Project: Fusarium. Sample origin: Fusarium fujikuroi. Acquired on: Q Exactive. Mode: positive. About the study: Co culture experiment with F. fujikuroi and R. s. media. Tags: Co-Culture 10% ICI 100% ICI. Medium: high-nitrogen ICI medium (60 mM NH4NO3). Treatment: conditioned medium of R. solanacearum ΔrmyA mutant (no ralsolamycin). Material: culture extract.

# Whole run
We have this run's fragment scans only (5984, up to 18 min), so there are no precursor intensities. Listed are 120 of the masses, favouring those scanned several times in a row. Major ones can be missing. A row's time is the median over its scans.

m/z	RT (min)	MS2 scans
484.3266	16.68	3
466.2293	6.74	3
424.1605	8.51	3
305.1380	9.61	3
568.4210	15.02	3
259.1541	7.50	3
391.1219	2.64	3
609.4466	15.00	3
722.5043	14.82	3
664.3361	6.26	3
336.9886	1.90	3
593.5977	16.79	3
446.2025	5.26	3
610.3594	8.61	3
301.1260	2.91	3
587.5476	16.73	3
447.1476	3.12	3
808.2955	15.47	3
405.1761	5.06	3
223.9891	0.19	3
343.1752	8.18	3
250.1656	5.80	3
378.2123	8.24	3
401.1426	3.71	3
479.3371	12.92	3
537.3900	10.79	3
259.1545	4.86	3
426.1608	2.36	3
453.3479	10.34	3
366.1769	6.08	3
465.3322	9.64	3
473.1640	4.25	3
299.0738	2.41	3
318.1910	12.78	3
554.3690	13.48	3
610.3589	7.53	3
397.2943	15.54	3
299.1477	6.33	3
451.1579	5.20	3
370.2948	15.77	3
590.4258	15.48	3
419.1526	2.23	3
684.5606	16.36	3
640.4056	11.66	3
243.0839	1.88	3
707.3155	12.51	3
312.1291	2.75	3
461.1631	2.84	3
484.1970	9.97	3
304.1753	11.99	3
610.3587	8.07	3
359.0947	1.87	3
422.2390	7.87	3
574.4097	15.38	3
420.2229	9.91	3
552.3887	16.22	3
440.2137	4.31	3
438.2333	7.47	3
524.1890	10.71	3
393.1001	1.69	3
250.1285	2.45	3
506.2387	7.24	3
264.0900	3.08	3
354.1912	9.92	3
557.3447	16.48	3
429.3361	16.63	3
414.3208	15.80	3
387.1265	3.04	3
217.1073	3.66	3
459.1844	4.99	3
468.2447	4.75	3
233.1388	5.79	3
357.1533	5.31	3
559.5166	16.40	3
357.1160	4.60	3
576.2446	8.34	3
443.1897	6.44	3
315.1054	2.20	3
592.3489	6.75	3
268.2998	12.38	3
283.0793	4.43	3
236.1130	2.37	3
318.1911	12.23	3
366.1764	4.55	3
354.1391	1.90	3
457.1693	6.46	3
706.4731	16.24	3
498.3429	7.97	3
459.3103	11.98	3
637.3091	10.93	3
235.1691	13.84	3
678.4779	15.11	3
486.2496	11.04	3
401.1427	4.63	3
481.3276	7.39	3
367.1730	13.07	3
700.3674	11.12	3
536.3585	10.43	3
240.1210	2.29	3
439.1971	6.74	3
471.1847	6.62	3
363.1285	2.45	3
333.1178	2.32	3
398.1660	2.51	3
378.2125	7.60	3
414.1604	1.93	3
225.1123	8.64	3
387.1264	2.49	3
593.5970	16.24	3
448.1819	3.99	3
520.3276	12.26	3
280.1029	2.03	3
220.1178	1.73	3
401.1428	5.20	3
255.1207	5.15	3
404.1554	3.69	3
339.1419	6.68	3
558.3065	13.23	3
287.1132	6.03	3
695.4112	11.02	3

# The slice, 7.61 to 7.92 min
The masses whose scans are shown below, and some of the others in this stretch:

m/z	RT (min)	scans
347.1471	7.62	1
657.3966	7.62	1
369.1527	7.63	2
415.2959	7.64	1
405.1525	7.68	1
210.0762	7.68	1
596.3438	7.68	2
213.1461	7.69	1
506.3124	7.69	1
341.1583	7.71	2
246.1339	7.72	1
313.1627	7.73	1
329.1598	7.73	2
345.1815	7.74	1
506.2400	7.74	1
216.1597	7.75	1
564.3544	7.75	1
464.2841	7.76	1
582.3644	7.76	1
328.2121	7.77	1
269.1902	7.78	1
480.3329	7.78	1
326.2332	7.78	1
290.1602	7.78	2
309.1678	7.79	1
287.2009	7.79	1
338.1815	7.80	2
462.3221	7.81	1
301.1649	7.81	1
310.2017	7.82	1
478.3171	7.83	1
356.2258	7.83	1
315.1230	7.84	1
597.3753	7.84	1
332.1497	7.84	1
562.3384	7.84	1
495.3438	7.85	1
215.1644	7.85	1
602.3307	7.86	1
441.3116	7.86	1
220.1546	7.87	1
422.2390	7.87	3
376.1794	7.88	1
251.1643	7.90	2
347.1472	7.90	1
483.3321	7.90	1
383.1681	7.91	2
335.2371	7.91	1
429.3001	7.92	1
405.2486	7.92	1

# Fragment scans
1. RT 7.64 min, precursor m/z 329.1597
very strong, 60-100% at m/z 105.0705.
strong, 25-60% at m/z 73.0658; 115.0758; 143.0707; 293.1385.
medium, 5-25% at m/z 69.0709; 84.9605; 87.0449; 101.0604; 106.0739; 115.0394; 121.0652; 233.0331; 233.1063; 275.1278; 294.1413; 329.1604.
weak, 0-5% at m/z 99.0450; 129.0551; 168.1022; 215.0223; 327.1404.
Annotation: Tentative formulas, best first: C16H25O7+, score 0.69. Top candidate: [M+H]+ of C16H24O7. Assuming C16H25O7+: fragment formulas: 293.1385 C16H21O5+, 275.1278 C16H19O4+, 129.0551 C6H9O3+, 121.0652 C8H9O+, 115.0758 C6H11O2+, 115.0394 C5H7O3+, 105.0705 C8H9+, 101.0604 C5H9O2+, 99.0450 C5H7O2+, 87.0449 C4H7O2+, 73.0658 C4H9O+, 69.0709 C5H9+. Neutral losses: 2 H2O to 293.1385.

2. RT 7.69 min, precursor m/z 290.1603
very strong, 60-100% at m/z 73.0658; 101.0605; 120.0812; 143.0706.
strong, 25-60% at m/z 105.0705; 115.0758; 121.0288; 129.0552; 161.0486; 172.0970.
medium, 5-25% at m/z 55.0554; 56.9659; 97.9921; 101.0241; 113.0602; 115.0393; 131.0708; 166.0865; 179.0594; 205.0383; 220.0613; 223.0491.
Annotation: Tentative formulas, best first: C13H24NO6+, score 0.28. Small ions: 115.0393 C5H7O3+, 101.0605 C5H9O2+, 101.0241 C4H5O3+, 73.0658 C4H9O+, 55.0554 C4H7+.

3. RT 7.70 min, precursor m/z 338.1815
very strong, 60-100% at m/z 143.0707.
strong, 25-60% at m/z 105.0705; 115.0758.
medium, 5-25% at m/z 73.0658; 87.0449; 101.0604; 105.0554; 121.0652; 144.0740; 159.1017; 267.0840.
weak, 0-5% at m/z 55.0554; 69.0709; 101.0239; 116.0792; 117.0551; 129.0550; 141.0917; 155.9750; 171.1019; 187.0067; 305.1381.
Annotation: Ion formula probably C14H28NO8+. This ion alone may not settle the call.
Peak formulas, by exact mass:
  m/z 73.0658 C4H9O+
  m/z 87.0449 C4H7O2+
  m/z 101.0604 C5H9O2+
  m/z 105.0554 C4H9O3+
  m/z 105.0705 C8H9+
  m/z 115.0758 C6H11O2+
  m/z 121.0652 C8H9O+
  m/z 129.0550 C6H9O3+
  m/z 159.1017 C8H15O3+ (C6H13NO5 lost)

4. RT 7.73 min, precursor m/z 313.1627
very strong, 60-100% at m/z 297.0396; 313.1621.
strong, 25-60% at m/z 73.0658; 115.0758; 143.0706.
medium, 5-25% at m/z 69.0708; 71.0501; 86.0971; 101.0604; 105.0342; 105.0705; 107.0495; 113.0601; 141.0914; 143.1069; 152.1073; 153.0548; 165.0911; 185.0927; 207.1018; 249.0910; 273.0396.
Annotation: Ion formula probably C14H26NaO6+. This spectrum alone may not be enough to confirm it.
Peak formulas, by exact mass:
  m/z 69.0708 C5H9+
  m/z 71.0501 C4H7O+
  m/z 73.0658 C4H9O+
  m/z 101.0604 C5H9O2+
  m/z 105.0342 C7H5O+
  m/z 105.0705 C8H9+
  m/z 107.0495 C7H7O+
  m/z 113.0601 C6H9O2+
  m/z 115.0758 C6H11O2+ (C8H15NaO4 lost)
  m/z 141.0914 C8H13O2+ (C6H13NaO4 lost)
  m/z 143.1069 C8H15O2+ (C6H11NaO4 lost)
  m/z 153.0548 C8H9O3+
  m/z 165.0911 C10H13O2+
  m/z 207.1018 C12H15O3+
  m/z 313.1621 precursor

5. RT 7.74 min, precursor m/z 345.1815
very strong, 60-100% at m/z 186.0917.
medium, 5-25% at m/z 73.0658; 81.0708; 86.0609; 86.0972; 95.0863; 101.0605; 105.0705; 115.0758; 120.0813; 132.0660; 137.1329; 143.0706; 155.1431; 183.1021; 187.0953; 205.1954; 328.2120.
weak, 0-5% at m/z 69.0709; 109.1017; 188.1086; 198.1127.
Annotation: Ion formula probably C19H25N2O4+.
Peak formulas, by exact mass:
  m/z 69.0709 C5H9+
  m/z 73.0658 C4H9O+
  m/z 81.0708 C6H9+
  m/z 86.0609 C4H8NO+
  m/z 86.0972 C5H12N+
  m/z 95.0863 C7H11+
  m/z 101.0605 C5H9O2+
  m/z 105.0705 C8H9+
  m/z 109.1017 C8H13+
  m/z 115.0758 C6H11O2+
  m/z 120.0813 C8H10N+
  m/z 132.0660 C5H10NO3+
  m/z 137.1329 C10H17+
  m/z 155.1431 C10H19O+ (C9H6N2O3 lost)
  m/z 183.1021 C10H15O3+ (C9H10N2O lost)
  m/z 186.0917 C12H12NO+ (C7H13NO3 lost)
  m/z 198.1127 C10H16NO3+ (C9H9NO lost)

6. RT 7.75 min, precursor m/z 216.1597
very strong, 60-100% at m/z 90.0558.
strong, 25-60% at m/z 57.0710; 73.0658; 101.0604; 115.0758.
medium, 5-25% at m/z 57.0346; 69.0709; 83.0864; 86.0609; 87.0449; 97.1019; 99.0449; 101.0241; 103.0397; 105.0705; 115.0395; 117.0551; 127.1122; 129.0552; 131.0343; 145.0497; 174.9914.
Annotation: Ion C11H22NO3+, likely [M+H]+ of C11H21NO3; structure open. Class: Carboxylic acids and derivatives.
Peak formulas, by exact mass:
  m/z 57.0346 C3H5O+ (C8H17NO2 lost)
  m/z 57.0710 C4H9+ (C7H13NO3 lost)
  m/z 69.0709 C5H9+ (C6H13NO3 lost)
  m/z 73.0658 C4H9O+ (C7H13NO2 lost)
  m/z 83.0864 C6H11+ (C5H11NO3 lost)
  m/z 86.0609 C4H8NO+ (C7H14O2 lost)
  m/z 87.0449 C4H7O2+ (C7H15NO lost)
  m/z 90.0558 C3H8NO2+ (C8H14O lost)
  m/z 97.1019 C7H13+ (C4H9NO3 lost)
  m/z 99.0449 C5H7O2+ (C6H15NO lost)
  m/z 101.0241 C4H5O3+ (C7H17N lost)
  m/z 101.0604 C5H9O2+ (C6H13NO lost)
  m/z 103.0397 C4H7O3+ (C7H15N lost)
  m/z 105.0705 C8H9+
  m/z 115.0395 C5H7O3+ (C6H15N lost)
  m/z 115.0758 C6H11O2+ (C5H11NO lost)
  m/z 117.0551 C5H9O3+ (C6H13N lost)
  m/z 127.1122 C8H15O+ (C3H7NO2 lost)
  m/z 129.0552 C6H9O3+ (C5H13N lost)

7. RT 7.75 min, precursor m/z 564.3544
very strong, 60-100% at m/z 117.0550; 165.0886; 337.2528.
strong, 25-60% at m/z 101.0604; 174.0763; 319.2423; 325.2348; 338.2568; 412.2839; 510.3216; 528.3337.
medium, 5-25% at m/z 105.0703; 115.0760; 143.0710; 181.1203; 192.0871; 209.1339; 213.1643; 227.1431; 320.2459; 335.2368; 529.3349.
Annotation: Neutral losses: 2 H2O to 528.3337. Small ions: 117.0550 C5H9O3+, 105.0703 C8H9+, 101.0604 C5H9O2+.

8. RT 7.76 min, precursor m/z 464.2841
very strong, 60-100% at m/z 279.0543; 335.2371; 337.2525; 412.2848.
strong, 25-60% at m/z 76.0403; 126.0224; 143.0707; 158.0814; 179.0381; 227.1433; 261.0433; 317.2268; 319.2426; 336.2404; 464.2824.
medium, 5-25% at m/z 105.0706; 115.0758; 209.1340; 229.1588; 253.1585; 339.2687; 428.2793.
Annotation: Tentative formulas, best first: C26H42NO4S+, score 0.20. Small ions: 105.0706 C8H9+, 76.0403 C2H6NO2+.

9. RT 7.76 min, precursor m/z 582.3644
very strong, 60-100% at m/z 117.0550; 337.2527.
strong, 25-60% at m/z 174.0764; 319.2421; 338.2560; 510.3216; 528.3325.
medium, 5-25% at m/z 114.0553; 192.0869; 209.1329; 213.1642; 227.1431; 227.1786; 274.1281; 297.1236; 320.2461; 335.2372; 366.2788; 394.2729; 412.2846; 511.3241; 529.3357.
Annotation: Ion formula probably C31H52NO9+.
Peak formulas, by exact mass:
  m/z 114.0553 C5H8NO2+
  m/z 117.0550 C5H9O3+
  m/z 174.0764 C7H12NO4+
  m/z 192.0869 C7H14NO5+
  m/z 209.1329 C16H17+
  m/z 213.1642 C16H21+
  m/z 227.1431 C16H19O+
  m/z 274.1281 C12H20NO6+
  m/z 297.1236 C14H19NO6+•
  m/z 319.2421 C24H31+
  m/z 394.2729 C23H38O5+•
  m/z 412.2846 C23H40O6+•
  m/z 510.3216 C31H44NO5+
  m/z 528.3325 C31H46NO6+ (3 H2O lost)

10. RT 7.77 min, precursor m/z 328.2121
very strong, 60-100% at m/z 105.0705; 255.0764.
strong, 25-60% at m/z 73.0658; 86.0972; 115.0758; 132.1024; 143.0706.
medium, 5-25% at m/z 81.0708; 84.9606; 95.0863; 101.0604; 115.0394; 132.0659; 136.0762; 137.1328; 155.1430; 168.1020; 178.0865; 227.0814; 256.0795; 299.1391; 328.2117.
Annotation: Ion formula probably C17H30NO5+. This ion alone may not settle the call.
Peak formulas, by exact mass:
  m/z 73.0658 C4H9O+
  m/z 81.0708 C6H9+
  m/z 86.0972 C5H12N+
  m/z 95.0863 C7H11+
  m/z 101.0604 C5H9O2+
  m/z 105.0705 C8H9+
  m/z 115.0394 C5H7O3+
  m/z 115.0758 C6H11O2+
  m/z 132.0659 C5H10NO3+ (C12H20O2 lost)
  m/z 132.1024 C6H14NO2+ (C11H16O3 lost)
  m/z 136.0762 C8H10NO+ (C9H20O4 lost)
  m/z 137.1328 C10H17+ (C7H13NO5 lost)
  m/z 155.1430 C10H19O+ (C7H11NO4 lost)
  m/z 168.1020 C9H14NO2+ (C8H16O3 lost)
  m/z 178.0865 C10H12NO2+
  m/z 328.2117 precursor

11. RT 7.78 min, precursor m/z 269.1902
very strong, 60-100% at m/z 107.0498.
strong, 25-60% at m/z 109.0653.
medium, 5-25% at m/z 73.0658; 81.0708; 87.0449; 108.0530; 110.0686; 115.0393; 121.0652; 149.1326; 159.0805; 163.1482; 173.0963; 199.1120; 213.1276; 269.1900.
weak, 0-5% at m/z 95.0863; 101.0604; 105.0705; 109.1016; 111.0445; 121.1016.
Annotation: The ion is C19H25O+.
Peak formulas, by exact mass:
  m/z 73.0658 C4H9O+ (C15H16 lost)
  m/z 81.0708 C6H9+ (C13H16O lost)
  m/z 95.0863 C7H11+ (C12H14O lost)
  m/z 105.0705 C8H9+ (C11H16O lost)
  m/z 107.0498 C7H7O+ (C12H18 lost)
  m/z 109.0653 C7H9O+ (C12H16 lost)
  m/z 109.1016 C8H13+ (C11H12O lost)
  m/z 121.0652 C8H9O+ (C11H16 lost)
  m/z 121.1016 C9H13+ (C10H12O lost)
  m/z 149.1326 C11H17+ (C8H8O lost)
  m/z 159.0805 C11H11O+ (C8H14 lost)
  m/z 163.1482 C12H19+ (C7H6O lost)
  m/z 173.0963 C12H13O+ (C7H12 lost)
  m/z 199.1120 C14H15O+ (C5H10 lost)
  m/z 213.1276 C15H17O+ (C4H8 lost)
  m/z 269.1900 precursor

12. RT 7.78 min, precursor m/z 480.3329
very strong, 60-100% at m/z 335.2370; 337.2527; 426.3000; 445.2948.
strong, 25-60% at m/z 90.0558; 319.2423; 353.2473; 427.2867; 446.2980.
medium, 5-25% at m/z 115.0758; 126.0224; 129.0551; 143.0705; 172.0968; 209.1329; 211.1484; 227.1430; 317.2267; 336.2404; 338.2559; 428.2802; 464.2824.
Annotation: Likely Ala-CA, CC(NC(=O)CCC(C)C1CCC2C3C(O)CC4CC(O)CCC4(C)C3CC(O)C12C)C(=O)O or a close isomer (C27H45NO6, [M+H]+). Class: Steroids and steroid derivatives.
Peak formulas, by exact mass:
  m/z 90.0558 C3H8NO2+
  m/z 115.0758 C6H11O2+
  m/z 129.0551 C6H9O3+
  m/z 172.0968 C8H14NO3+
  m/z 209.1329 C16H17+
  m/z 211.1484 C16H19+
  m/z 227.1430 C16H19O+
  m/z 317.2267 C24H29+
  m/z 319.2423 C24H31+
  m/z 335.2370 C24H31O+
  m/z 337.2527 C24H33O+
  m/z 353.2473 C24H33O2+
  m/z 426.3000 C27H40NO3+ (3 H2O lost)
  m/z 427.2867 C27H39O4+ (2 H2O + NH3 lost)
  m/z 428.2802 C26H38NO4+
  m/z 445.2948 C27H41O5+ (H2O + NH3 lost)

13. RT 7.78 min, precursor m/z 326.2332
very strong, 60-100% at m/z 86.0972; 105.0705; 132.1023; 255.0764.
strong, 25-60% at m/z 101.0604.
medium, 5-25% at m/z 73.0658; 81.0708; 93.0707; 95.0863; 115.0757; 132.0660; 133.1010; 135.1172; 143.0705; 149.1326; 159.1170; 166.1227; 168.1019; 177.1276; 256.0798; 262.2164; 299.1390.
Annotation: Ion C18H32NO4+, likely [M+H]+ of C18H31NO4; structure open. Class: Carboxylic acids and derivatives.
Peak formulas, by exact mass:
  m/z 73.0658 C4H9O+
  m/z 81.0708 C6H9+
  m/z 86.0972 C5H12N+
  m/z 93.0707 C7H9+
  m/z 95.0863 C7H11+
  m/z 101.0604 C5H9O2+
  m/z 105.0705 C8H9+
  m/z 115.0757 C6H11O2+
  m/z 132.0660 C5H10NO3+ (C13H22O lost)
  m/z 132.1023 C6H14NO2+ (C12H18O2 lost)
  m/z 133.1010 C10H13+ (C8H19NO4 lost)
  m/z 135.1172 C10H15+ (C8H17NO4 lost)
  m/z 149.1326 C11H17+ (C7H15NO4 lost)
  m/z 159.1170 C12H15+
  m/z 166.1227 C10H16NO+ (C8H16O3 lost)
  m/z 168.1019 C9H14NO2+ (C9H18O2 lost)
  m/z 177.1276 C12H17O+ (C6H15NO3 lost)
  m/z 262.2164 C17H28NO+ (CH2O2 + H2O lost)

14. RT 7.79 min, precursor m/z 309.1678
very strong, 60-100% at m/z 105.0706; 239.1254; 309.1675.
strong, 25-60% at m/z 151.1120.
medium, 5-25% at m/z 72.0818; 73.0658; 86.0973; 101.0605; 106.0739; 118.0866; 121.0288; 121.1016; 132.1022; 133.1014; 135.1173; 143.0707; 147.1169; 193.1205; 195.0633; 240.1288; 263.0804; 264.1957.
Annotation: Small ions: 147.1169 C11H15+, 135.1173 C10H15+, 133.1014 C10H13+, 121.1016 C9H13+, 118.0866 C5H12NO2+, 105.0706 C8H9+, 101.0605 C5H9O2+, 86.0973 C5H12N+, 73.0658 C4H9O+, 72.0818 C4H10N+. Commonly read as 86.0973 (leucine or isoleucine immonium), though other structures fit.

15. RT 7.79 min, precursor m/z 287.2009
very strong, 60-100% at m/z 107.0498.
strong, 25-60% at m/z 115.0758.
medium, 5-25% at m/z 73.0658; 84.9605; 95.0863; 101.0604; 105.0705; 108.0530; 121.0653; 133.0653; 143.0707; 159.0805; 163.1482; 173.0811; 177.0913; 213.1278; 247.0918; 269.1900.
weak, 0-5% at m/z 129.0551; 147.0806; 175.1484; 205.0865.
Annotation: The ion is C19H27O2+.
Peak formulas, by exact mass:
  m/z 73.0658 C4H9O+
  m/z 95.0863 C7H11+ (C12H16O2 lost)
  m/z 101.0604 C5H9O2+ (C14H18 lost)
  m/z 105.0705 C8H9+ (C11H18O2 lost)
  m/z 107.0498 C7H7O+ (C12H20O lost)
  m/z 115.0758 C6H11O2+ (C13H16 lost)
  m/z 121.0653 C8H9O+ (C11H18O lost)
  m/z 133.0653 C9H9O+ (C10H18O lost)
  m/z 147.0806 C10H11O+ (C9H16O lost)
  m/z 159.0805 C11H11O+ (C8H16O lost)
  m/z 163.1482 C12H19+ (C7H8O2 lost)
  m/z 175.1484 C13H19+ (C6H8O2 lost)
  m/z 177.0913 C11H13O2+ (C8H14 lost)
  m/z 213.1278 C15H17O+ (C4H10O lost)
  m/z 269.1900 C19H25O+ (H2O lost)

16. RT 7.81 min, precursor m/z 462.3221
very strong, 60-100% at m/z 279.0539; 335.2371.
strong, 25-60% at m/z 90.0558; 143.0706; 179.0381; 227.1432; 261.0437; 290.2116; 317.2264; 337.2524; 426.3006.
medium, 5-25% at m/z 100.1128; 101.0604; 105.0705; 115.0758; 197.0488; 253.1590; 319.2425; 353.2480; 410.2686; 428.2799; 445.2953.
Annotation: The ion is C27H44NO5+. Class: Steroids and steroid derivatives.
Peak formulas, by exact mass:
  m/z 90.0558 C3H8NO2+
  m/z 100.1128 C6H14N+
  m/z 101.0604 C5H9O2+
  m/z 105.0705 C8H9+
  m/z 115.0758 C6H11O2+
  m/z 197.0488 C12H7NO2+•
  m/z 227.1432 C16H19O+
  m/z 253.1590 C18H21O+
  m/z 290.2116 C18H28NO2+ (C9H16O3 lost)
  m/z 317.2264 C24H29+
  m/z 319.2425 C24H31+
  m/z 335.2371 C24H31O+
  m/z 337.2524 C24H33O+
  m/z 353.2480 C24H33O2+
  m/z 410.2686 C26H36NO3+
  m/z 426.3006 C27H40NO3+ (2 H2O lost)
  m/z 428.2799 C26H38NO4+
  m/z 445.2953 C27H41O5+ (NH3 lost)

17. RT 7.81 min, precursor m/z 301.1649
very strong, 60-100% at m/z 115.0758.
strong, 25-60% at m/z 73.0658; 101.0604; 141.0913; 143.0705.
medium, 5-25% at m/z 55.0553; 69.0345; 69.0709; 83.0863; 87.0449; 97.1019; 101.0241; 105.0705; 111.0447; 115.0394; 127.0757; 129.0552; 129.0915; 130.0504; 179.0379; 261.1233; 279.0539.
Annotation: Ion formula probably C15H25O6+. This spectrum alone may not be enough to confirm it.
Peak formulas, by exact mass:
  m/z 55.0553 C4H7+
  m/z 69.0345 C4H5O+
  m/z 69.0709 C5H9+
  m/z 73.0658 C4H9O+
  m/z 83.0863 C6H11+
  m/z 87.0449 C4H7O2+
  m/z 97.1019 C7H13+
  m/z 101.0241 C4H5O3+
  m/z 101.0604 C5H9O2+
  m/z 105.0705 C8H9+ (C7H16O6 lost)
  m/z 111.0447 C6H7O2+ (C9H18O4 lost)
  m/z 115.0394 C5H7O3+ (C10H18O3 lost)
  m/z 115.0758 C6H11O2+ (C9H14O4 lost)
  m/z 127.0757 C7H11O2+ (C8H14O4 lost)
  m/z 129.0552 C6H9O3+ (C9H16O3 lost)
  m/z 129.0915 C7H13O2+ (C8H12O4 lost)
  m/z 141.0913 C8H13O2+ (C7H12O4 lost)

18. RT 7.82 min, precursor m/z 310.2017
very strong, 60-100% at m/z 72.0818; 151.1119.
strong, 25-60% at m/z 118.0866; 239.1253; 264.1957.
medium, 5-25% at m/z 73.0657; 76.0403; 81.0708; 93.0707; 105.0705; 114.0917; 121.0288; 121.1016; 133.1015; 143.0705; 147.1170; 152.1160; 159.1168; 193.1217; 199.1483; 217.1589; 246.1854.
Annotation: Ion C17H28NO4+, likely [M+H]+ of C17H27NO4; structure open. Class: Carboxylic acids and derivatives.
Candidates for C17H27NO4 [M+H]+, with the chance of each:
  CCC=CCC1C(=O)CCC1CC(=O)NC(C(=O)O)C(C)C (in silico): 14%
  something else: 86%
Peak formulas, by exact mass:
  m/z 72.0818 C4H10N+
  m/z 73.0657 C4H9O+
  m/z 76.0403 C2H6NO2+
  m/z 81.0708 C6H9+
  m/z 93.0707 C7H9+
  m/z 105.0705 C8H9+
  m/z 114.0917 C6H12NO+ (C11H16O3 lost)
  m/z 118.0866 C5H12NO2+ (C12H16O2 lost)
  m/z 121.0288 C7H5O2+ (C10H23NO2 lost)
  m/z 121.1016 C9H13+ (C8H15NO4 lost)
  m/z 133.1015 C10H13+ (C7H15NO4 lost)
  m/z 147.1170 C11H15+ (C6H13NO4 lost)
  m/z 151.1119 C10H15O+ (C7H13NO3 lost)
  m/z 159.1168 C12H15+ (C5H13NO4 lost)
  m/z 199.1483 C15H19+
  m/z 217.1589 C15H21O+ (C2H7NO3 lost)
  m/z 246.1854 C16H24NO+ (CH2O2 + H2O lost)
  m/z 264.1957 C16H26NO2+ (CH2O2 lost)

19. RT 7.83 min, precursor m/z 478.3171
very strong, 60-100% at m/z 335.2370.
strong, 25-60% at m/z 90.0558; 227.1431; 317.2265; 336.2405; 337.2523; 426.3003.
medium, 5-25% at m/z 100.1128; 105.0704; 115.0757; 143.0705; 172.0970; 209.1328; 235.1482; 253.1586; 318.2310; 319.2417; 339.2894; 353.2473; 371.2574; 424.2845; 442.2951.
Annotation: Ion C27H44NO6+, likely [M+H]+ of C27H43NO6; structure open. Class: Steroids and steroid derivatives.
Peak formulas, by exact mass:
  m/z 90.0558 C3H8NO2+
  m/z 100.1128 C6H14N+
  m/z 105.0704 C8H9+
  m/z 115.0757 C6H11O2+
  m/z 172.0970 C8H14NO3+
  m/z 209.1328 C16H17+
  m/z 227.1431 C16H19O+
  m/z 235.1482 C18H19+
  m/z 253.1586 C18H21O+
  m/z 317.2265 C24H29+
  m/z 319.2417 C24H31+
  m/z 335.2370 C24H31O+
  m/z 337.2523 C24H33O+
  m/z 339.2894 C21H39O3+ (C6H5NO3 lost)
  m/z 353.2473 C24H33O2+
  m/z 371.2574 C24H35O3+ (C3H9NO3 lost)
  m/z 424.2845 C27H38NO3+ (3 H2O lost)
  m/z 442.2951 C27H40NO4+ (2 H2O lost)

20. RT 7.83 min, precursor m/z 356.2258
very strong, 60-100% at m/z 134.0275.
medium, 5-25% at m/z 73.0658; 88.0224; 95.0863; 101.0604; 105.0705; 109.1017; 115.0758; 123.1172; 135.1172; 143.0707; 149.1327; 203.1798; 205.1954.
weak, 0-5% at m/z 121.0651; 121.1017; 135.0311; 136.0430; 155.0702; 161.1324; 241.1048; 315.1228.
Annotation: Tentative formulas, best first: C19H34NO3S+, score 0.68. Top candidate: [M+H]+ of C19H33NO3S. Assuming C19H34NO3S+: peaks explained: 205.1954 C15H25+, 203.1798 C15H23+, 149.1327 C11H17+, 135.1172 C10H15+, 134.0275 C4H8NO2S+, 123.1172 C9H15+, 121.1017 C9H13+, 115.0758 C6H11O2+, 109.1017 C8H13+, 105.0705 C8H9+, 101.0604 C5H9O2+, 95.0863 C7H11+, 88.0224 C3H6NS+, 73.0658 C4H9O+.

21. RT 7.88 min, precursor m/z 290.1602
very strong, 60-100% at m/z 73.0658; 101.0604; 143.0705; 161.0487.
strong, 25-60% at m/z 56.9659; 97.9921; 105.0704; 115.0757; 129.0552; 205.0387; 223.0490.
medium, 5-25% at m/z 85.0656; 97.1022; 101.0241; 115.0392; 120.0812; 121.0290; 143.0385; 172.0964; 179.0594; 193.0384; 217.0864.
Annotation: Ion C13H24NO6+, likely [M+NH4]+ of C13H20O6; structure open. A better scan would help confirm this.
Peak formulas, by exact mass:
  m/z 73.0658 C4H9O+
  m/z 85.0656 C5H9O+
  m/z 97.1022 C7H13+ (C6H11NO6 lost)
  m/z 101.0241 C4H5O3+ (C9H19NO3 lost)
  m/z 101.0604 C5H9O2+ (C8H15NO4 lost)
  m/z 105.0704 C8H9+
  m/z 115.0392 C5H7O3+ (C8H17NO3 lost)
  m/z 115.0757 C6H11O2+ (C7H13NO4 lost)
  m/z 121.0290 C7H5O2+
  m/z 129.0552 C6H9O3+ (C7H15NO3 lost)
  m/z 172.0964 C8H14NO3+ (C5H10O3 lost)

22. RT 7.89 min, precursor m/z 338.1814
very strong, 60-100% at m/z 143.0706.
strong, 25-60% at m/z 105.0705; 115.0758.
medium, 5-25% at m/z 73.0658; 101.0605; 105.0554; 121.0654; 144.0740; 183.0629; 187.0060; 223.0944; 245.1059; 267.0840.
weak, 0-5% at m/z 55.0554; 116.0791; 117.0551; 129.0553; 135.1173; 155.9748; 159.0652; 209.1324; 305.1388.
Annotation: Ion formula probably C14H28NO8+. This ion alone may not settle the call.
Peak formulas, by exact mass:
  m/z 73.0658 C4H9O+
  m/z 101.0605 C5H9O2+
  m/z 105.0554 C4H9O3+
  m/z 105.0705 C8H9+
  m/z 115.0758 C6H11O2+
  m/z 121.0654 C8H9O+
  m/z 135.1173 C10H15+

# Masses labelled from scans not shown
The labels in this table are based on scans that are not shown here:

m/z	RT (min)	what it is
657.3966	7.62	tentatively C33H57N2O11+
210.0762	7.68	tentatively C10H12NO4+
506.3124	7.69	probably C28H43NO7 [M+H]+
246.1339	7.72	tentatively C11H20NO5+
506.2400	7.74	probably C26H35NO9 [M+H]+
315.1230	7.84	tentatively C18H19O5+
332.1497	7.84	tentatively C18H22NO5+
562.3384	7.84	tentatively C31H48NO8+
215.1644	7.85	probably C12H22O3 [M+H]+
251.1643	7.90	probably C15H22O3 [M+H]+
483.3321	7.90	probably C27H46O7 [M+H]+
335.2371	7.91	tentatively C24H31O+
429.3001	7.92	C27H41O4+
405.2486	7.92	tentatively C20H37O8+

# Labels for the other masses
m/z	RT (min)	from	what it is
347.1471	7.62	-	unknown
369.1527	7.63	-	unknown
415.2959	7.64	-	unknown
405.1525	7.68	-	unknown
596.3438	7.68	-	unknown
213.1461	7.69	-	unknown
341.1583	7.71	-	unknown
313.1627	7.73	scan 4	tentatively C14H26NaO6+
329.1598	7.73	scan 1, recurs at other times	unknown (perhaps background, or a peak's tail)
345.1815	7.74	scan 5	tentatively C19H25N2O4+
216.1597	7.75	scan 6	probably C11H21NO3 [M+H]+
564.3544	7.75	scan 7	unknown
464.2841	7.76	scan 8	unknown
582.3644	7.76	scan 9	tentatively C31H52NO9+
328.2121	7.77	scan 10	tentatively C17H30NO5+
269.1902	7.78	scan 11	C19H25O+
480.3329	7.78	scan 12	likely Ala-CA or an isomer, C27H45NO6 [M+H]+
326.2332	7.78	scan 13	probably C18H31NO4 [M+H]+
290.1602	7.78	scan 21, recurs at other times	probably C13H20O6 [M+NH4]+ (perhaps background, or a peak's tail)
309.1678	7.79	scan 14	unknown
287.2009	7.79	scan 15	C19H27O2+
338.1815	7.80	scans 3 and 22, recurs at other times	tentatively C14H28NO8+ (perhaps background, or a peak's tail)
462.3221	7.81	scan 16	C27H44NO5+
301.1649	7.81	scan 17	tentatively C15H25O6+
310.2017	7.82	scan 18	probably C17H27NO4 [M+H]+
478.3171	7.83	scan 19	probably C27H43NO6 [M+H]+
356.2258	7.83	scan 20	unknown
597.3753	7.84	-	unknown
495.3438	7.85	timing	probably [M+NH4]+ of the molecule that gives 478.3171 (C27H43NO6)
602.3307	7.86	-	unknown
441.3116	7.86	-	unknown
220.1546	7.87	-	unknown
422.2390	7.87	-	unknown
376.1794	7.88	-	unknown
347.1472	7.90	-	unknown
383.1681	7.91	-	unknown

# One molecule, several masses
- At 7.83 min, 2 masses probably come from one molecule, C27H43NO6: 478.3171 [M+H]+ and 495.3438 [M+NH4]+.